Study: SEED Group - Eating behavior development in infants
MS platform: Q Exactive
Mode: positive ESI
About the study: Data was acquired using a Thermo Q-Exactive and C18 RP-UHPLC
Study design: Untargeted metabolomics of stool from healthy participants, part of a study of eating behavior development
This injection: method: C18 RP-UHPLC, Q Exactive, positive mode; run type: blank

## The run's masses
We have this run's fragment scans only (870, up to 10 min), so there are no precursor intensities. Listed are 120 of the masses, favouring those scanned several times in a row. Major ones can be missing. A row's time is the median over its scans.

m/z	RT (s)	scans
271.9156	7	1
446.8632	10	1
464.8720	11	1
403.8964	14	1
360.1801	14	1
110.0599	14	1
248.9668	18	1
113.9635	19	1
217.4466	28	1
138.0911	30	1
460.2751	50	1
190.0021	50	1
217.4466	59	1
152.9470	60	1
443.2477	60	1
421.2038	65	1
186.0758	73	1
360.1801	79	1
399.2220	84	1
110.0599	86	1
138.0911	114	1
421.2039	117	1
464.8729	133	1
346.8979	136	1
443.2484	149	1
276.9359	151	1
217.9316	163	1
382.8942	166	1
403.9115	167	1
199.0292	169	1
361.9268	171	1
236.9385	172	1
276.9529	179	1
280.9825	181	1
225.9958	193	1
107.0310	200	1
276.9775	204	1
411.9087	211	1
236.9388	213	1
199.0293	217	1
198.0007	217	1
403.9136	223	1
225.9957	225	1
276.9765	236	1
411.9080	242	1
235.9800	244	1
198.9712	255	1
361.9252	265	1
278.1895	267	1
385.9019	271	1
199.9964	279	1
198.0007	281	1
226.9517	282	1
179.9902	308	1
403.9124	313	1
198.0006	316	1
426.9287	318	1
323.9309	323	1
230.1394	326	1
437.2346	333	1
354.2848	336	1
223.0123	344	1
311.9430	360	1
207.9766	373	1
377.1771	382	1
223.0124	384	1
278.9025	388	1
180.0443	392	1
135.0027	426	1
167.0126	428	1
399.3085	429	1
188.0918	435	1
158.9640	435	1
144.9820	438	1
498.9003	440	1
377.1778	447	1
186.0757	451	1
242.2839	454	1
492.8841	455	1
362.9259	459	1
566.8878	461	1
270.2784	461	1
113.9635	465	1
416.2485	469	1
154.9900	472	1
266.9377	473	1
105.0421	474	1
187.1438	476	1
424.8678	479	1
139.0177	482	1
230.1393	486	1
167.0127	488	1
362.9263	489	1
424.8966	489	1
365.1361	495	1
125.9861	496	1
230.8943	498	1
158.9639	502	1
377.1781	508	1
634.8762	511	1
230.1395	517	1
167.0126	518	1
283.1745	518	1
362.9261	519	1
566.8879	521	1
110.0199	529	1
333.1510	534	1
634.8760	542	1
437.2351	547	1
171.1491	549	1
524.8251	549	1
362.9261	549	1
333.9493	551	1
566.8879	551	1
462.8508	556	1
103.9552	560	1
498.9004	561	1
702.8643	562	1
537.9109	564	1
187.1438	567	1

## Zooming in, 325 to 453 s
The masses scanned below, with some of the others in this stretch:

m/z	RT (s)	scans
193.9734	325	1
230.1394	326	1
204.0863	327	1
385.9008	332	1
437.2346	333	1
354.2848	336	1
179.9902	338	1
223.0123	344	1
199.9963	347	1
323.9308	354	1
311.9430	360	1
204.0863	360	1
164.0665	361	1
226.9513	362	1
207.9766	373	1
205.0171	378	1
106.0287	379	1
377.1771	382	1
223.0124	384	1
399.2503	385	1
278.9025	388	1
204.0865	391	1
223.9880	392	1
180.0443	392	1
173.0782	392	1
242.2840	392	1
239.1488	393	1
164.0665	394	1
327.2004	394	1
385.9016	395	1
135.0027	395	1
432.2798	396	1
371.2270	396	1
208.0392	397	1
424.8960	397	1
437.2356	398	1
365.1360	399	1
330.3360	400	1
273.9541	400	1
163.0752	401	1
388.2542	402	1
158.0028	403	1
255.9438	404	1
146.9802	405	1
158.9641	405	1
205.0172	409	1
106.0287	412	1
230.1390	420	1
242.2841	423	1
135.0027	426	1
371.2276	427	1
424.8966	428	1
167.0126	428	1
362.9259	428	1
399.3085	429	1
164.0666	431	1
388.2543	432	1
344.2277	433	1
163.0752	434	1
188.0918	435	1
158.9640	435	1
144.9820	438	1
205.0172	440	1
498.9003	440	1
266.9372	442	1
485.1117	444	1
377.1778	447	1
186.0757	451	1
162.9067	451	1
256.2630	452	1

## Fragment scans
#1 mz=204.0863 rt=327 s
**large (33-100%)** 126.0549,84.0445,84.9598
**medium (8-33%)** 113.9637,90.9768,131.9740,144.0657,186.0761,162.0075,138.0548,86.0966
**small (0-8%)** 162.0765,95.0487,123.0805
Composition C8H14NO5+; not identified further. Confidence 1.00.
Ranked candidates for C8H15NO6 [M+H-H2O]+: 0.15 N-acetylglucosamine, CC(=O)NC1C(O)OC(CO)C(O)C1O; 0.85 something else
Peak assignments: 84.0445 = C4H6NO+; 86.0966 = C5H12N+; 95.0487 = C6H7O+; 126.0549 = C6H8NO2+; 138.0548 = C7H8NO2+; 144.0657 = C6H10NO3+; 162.0765 = C6H12NO4+; 186.0761 = C8H12NO4+

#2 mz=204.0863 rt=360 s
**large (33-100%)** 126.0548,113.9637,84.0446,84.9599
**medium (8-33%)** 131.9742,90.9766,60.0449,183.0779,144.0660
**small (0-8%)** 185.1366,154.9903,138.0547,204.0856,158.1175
Composition C8H14NO5+; not identified further. Confidence 1.00.
Peak assignments: 60.0449 = C2H6NO+; 84.0446 = C4H6NO+; 126.0548 = C6H8NO2+; 138.0547 = C7H8NO2+; 144.0660 = C6H10NO3+; 204.0856 = C8H14NO5+ (precursor)

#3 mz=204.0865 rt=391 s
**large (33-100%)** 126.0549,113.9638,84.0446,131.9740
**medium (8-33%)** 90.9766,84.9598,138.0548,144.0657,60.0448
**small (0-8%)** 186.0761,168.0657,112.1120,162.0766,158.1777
Composition C8H14NO5+; not identified further. Confidence 0.98.
Peak assignments: 60.0448 = C2H6NO+; 84.0446 = C4H6NO+; 126.0549 = C6H8NO2+; 138.0548 = C7H8NO2+; 144.0657 = C6H10NO3+; 162.0766 = C6H12NO4+; 168.0657 = C8H10NO3+; 186.0761 = C8H12NO4+

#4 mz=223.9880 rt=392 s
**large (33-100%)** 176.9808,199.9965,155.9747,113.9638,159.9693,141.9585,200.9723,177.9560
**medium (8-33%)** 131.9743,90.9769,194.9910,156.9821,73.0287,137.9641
Likely inorganic or metal-containing ion. Confidence 0.80.

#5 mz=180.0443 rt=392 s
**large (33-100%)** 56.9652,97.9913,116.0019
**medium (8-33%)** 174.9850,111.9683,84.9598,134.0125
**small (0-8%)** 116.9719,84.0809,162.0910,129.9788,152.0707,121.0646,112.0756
Likely calcium adduct ion: CaC6H10N3O+. Confidence 0.59.

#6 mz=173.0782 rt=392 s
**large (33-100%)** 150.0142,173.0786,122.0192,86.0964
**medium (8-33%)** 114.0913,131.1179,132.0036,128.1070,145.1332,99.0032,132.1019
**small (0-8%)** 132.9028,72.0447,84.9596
Unknown.

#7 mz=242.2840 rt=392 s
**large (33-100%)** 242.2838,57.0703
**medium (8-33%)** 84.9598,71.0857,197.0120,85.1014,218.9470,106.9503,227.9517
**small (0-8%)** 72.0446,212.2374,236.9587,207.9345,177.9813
Composition C16H36N+; not identified further. This scan alone may not settle the call.

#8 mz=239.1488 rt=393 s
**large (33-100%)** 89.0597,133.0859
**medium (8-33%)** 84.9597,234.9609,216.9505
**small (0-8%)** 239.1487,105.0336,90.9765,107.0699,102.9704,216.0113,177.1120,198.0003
Likely pentaethylene glycol, OCCOCCOCCOCCOCCO (C10H22O6, [M+H]+). Confidence 0.87. Likely class: Organooxygen compounds.
Ranked candidates for C10H22O6 [M+H]+: 0.87 pentaethylene glycol, OCCOCCOCCOCCOCCO; 0.13 something else
Peak assignments: 89.0597 = C4H9O2+ from *CCOCCO; 105.0336 = C7H5O+; 107.0699 = C4H11O3+ from *OCCOCCO; 133.0859 = C6H13O3+ from *CCOCCOCCO; 239.1487 = C10H23O6+ (precursor)

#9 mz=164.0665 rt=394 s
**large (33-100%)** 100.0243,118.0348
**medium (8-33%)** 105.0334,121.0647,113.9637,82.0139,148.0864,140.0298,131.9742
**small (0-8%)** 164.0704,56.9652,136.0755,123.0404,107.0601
Unassigned.

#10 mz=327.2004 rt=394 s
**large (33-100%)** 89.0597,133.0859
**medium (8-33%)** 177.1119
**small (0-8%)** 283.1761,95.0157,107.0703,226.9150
[M+H]+ of C14H30O8: heptaethylene glycol, OCCOCCOCCOCCOCCOCCOCCO. Confidence 0.98. Likely class: Organooxygen compounds.
Ranked candidates for C14H30O8 [M+H]+: 0.98 heptaethylene glycol, OCCOCCOCCOCCOCCOCCOCCO; 0.02 something else
Peak assignments: 89.0597 = C4H9O2+ from *CCOCCO; 133.0859 = C6H13O3+ from *CCOCCOCCO; 177.1119 = C8H17O4+ from *CCOCCOCCOCCO

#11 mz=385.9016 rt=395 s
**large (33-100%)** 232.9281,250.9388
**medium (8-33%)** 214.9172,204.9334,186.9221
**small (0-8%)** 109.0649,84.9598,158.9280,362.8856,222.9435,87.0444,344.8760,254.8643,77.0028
Likely inorganic or metal-containing ion. Confidence 0.80.

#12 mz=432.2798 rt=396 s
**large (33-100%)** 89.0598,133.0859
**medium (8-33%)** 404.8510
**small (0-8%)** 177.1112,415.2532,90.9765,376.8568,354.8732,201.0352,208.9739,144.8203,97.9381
Likely Nonaethylene glycol, OCCOCCOCCOCCOCCOCCOCCOCCOCCO (C18H38O10, [M+NH4]+). Confidence 0.85. Likely class: Organooxygen compounds.
Ranked candidates for C18H38O10 [M+NH4]+: 0.85 Nonaethylene glycol, OCCOCCOCCOCCOCCOCCOCCOCCOCCO; 0.15 something else
Peak assignments: 89.0598 = C4H9O2+ from *CCOCCO; 133.0859 = C6H13O3+ from *CCOCCOCCO; 177.1112 = C8H17O4+ from *CCOCCOCCOCCO; 415.2532 = C18H39O10+

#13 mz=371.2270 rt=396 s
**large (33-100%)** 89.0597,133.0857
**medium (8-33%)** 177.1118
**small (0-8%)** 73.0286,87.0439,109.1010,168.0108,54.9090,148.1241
[M+H]+ of C16H34O9: Octaethylene glycol, OCCOCCOCCOCCOCCOCCOCCOCCO. Confidence 0.92. Likely class: Organooxygen compounds.
Ranked candidates for C16H34O9 [M+H]+: 0.92 Octaethylene glycol, OCCOCCOCCOCCOCCOCCOCCOCCO; 0.08 something else
Peak assignments: 73.0286 = C3H5O2+; 89.0597 = C4H9O2+ from *CCOCCO; 133.0857 = C6H13O3+ from *CCOCCOCCO; 177.1118 = C8H17O4+ from *CCOCCOCCOCCO

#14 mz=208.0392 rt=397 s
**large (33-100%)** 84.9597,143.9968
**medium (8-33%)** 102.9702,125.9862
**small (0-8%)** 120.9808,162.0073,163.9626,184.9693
Likely calcium adduct ion: CaC7H10N3O2+. Confidence 0.80.

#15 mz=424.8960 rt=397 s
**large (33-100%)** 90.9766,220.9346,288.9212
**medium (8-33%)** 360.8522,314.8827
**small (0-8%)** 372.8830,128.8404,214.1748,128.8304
Likely inorganic or metal-containing ion. This scan alone may not settle the call. Confidence 0.78.

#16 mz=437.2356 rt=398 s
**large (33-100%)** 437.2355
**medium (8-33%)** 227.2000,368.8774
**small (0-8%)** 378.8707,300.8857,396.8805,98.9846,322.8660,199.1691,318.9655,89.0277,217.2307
Composition C18H38NaO10+; not identified further. Another ion of the same compound would help confirm this.

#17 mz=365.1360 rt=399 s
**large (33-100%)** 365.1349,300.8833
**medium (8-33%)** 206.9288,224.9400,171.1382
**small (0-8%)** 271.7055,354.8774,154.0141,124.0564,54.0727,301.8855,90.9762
Ion formula probably C20H22NaO5+. Another ion of the same compound would help confirm this.

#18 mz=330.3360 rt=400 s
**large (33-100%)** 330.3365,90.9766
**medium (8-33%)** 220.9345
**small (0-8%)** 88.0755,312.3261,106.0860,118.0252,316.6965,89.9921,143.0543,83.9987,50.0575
Ion formula probably C20H44NO2+. The call may need more than this one scan.

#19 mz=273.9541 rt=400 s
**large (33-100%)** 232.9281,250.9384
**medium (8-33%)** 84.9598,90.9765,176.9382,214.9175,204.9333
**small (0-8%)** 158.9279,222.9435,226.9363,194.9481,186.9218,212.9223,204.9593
Likely inorganic or metal-containing ion. Confidence 0.80.

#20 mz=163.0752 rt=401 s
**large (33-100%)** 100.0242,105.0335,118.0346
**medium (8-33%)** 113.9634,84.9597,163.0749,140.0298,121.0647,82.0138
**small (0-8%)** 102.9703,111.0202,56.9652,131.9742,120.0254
Ion C10H11O2+, likely [M+H]+ of C10H10O2; structure open. Much of the strong signal is not assigned to this ion.

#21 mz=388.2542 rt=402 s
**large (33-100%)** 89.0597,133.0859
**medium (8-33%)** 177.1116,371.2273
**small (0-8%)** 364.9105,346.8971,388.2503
Likely Octaethylene glycol, OCCOCCOCCOCCOCCOCCOCCOCCO (C16H34O9, [M+NH4]+). Confidence 0.90. Likely class: Organooxygen compounds.
Ranked candidates for C16H34O9 [M+NH4]+: 0.90 Octaethylene glycol, OCCOCCOCCOCCOCCOCCOCCOCCO; 0.10 something else
Peak assignments: 89.0597 = C4H9O2+ from *CCOCCO; 133.0859 = C6H13O3+ from *CCOCCOCCO; 177.1116 = C8H17O4+ from *CCOCCOCCOCCO; 371.2273 = C16H35O9+; 388.2503 = C16H38NO9+ (precursor)

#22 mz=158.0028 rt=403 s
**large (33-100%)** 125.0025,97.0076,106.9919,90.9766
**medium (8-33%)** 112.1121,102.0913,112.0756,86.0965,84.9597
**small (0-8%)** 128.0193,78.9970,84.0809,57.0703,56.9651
Unknown.

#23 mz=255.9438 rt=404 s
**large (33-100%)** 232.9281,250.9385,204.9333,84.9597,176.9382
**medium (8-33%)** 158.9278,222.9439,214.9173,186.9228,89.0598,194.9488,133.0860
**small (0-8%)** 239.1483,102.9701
Likely inorganic or metal-containing ion. Confidence 0.80.

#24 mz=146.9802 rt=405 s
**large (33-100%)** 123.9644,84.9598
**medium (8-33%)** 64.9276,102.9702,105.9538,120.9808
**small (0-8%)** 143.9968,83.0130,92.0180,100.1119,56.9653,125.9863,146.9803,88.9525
Likely inorganic or metal-containing ion. Confidence 0.80.

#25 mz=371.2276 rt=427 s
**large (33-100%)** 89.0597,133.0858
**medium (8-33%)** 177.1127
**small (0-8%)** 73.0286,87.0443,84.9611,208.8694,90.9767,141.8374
[M+H]+ of C16H34O9: Octaethylene glycol, OCCOCCOCCOCCOCCOCCOCCOCCO. Confidence 0.91. Likely class: Organooxygen compounds.
Ranked candidates for C16H34O9 [M+H]+: 0.91 Octaethylene glycol, OCCOCCOCCOCCOCCOCCOCCOCCO; 0.09 something else
Peak assignments: 73.0286 = C3H5O2+; 89.0597 = C4H9O2+ from *CCOCCO; 133.0858 = C6H13O3+ from *CCOCCOCCO; 177.1127 = C8H17O4+ from *CCOCCOCCOCCO

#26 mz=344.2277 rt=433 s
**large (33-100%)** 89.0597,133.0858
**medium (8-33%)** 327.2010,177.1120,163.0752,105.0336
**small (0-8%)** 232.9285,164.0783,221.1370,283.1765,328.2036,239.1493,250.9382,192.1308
[M+NH4]+ of C14H30O8: heptaethylene glycol, OCCOCCOCCOCCOCCOCCOCCO. Confidence 0.95. Likely class: Organooxygen compounds.
Ranked candidates for C14H30O8 [M+NH4]+: 0.95 heptaethylene glycol, OCCOCCOCCOCCOCCOCCOCCO; 0.05 something else
Peak assignments: 89.0597 = C4H9O2+ from *CCOCCO; 105.0336 = C7H5O+; 133.0858 = C6H13O3+ from *CCOCCOCCO; 163.0752 = C10H11O2+; 177.1120 = C8H17O4+ from *CCOCCOCCOCCO; 327.2010 = C14H31O8+

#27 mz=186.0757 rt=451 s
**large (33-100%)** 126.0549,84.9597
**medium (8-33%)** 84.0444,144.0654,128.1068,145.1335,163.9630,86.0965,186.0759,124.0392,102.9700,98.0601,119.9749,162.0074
Composition C8H12NO4+; not identified further. Confidence 1.00.
Ranked candidates for C8H13NO5 [M+H-H2O]+: 0.16 CC(=O)NC1C2OCC(O2)C(O)C1O; 0.84 something else
Peak assignments: 84.0444 = C4H6NO+; 86.0965 = C5H12N+; 98.0601 = C5H8NO+; 124.0392 = C6H6NO2+; 126.0549 = C6H8NO2+; 144.0654 = C6H10NO3+; 186.0759 = C8H12NO4+ (precursor)

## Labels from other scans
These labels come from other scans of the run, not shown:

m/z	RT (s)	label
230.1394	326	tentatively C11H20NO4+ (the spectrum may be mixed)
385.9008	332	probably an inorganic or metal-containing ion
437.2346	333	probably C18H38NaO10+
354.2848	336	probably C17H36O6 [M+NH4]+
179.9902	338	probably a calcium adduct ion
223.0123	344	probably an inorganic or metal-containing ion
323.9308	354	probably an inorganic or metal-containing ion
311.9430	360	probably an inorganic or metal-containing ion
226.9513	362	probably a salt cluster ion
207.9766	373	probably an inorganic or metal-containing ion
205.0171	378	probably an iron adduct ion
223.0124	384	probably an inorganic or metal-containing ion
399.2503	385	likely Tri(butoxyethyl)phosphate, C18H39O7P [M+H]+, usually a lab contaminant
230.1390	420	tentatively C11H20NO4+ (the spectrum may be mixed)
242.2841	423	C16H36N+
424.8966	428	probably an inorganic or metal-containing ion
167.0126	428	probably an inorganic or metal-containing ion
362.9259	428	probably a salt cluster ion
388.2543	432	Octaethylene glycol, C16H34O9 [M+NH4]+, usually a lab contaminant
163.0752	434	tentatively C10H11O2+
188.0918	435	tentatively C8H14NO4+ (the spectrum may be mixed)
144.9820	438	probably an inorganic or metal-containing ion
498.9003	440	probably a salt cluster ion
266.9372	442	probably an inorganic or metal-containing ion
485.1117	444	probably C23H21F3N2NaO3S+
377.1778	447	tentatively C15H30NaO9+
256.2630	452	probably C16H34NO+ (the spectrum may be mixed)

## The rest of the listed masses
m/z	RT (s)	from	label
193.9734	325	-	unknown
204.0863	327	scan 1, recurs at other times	C8H14NO5+ (perhaps background, or a peak's tail)
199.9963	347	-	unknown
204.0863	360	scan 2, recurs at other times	C8H14NO5+ (perhaps background, or a peak's tail)
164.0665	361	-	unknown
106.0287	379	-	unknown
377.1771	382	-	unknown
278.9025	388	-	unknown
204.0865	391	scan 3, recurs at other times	C8H14NO5+ (perhaps background, or a peak's tail)
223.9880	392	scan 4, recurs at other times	probably an inorganic or metal-containing ion (perhaps background, or a peak's tail)
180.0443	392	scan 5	probably a calcium adduct ion
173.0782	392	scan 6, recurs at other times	unknown (perhaps background, or a peak's tail)
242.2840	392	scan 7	probably C16H36N+
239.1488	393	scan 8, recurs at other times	likely pentaethylene glycol, C10H22O6 [M+H]+, usually a lab contaminant (perhaps background, or a peak's tail)
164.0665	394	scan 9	unknown
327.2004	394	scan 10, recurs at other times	heptaethylene glycol, C14H30O8 [M+H]+, usually a lab contaminant (perhaps background, or a peak's tail)
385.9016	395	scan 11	probably an inorganic or metal-containing ion
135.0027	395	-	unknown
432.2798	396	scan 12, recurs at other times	likely Nonaethylene glycol, C18H38O10 [M+NH4]+, usually a lab contaminant (perhaps background, or a peak's tail)
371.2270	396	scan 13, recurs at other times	Octaethylene glycol, C16H34O9 [M+H]+, usually a lab contaminant (perhaps background, or a peak's tail)
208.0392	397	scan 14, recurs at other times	probably a calcium adduct ion (perhaps background, or a peak's tail)
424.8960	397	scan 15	probably an inorganic or metal-containing ion
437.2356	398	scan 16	probably C18H38NaO10+
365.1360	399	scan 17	tentatively C20H22NaO5+
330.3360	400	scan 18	tentatively C20H44NO2+
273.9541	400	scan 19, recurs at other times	probably an inorganic or metal-containing ion (perhaps background, or a peak's tail)
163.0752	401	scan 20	probably C10H10O2 [M+H]+ (the spectrum may be mixed)
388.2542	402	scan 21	likely Octaethylene glycol, C16H34O9 [M+NH4]+, usually a lab contaminant
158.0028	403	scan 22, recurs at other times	unknown (perhaps background, or a peak's tail)
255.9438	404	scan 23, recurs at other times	probably an inorganic or metal-containing ion (perhaps background, or a peak's tail)
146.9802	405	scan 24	probably an inorganic or metal-containing ion
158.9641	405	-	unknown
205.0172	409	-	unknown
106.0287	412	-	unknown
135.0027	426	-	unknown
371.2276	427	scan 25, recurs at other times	Octaethylene glycol, C16H34O9 [M+H]+, usually a lab contaminant (perhaps background, or a peak's tail)
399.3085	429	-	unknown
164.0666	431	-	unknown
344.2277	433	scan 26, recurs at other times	heptaethylene glycol, C14H30O8 [M+NH4]+, usually a lab contaminant (perhaps background, or a peak's tail)
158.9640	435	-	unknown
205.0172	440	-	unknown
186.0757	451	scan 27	C8H12NO4+
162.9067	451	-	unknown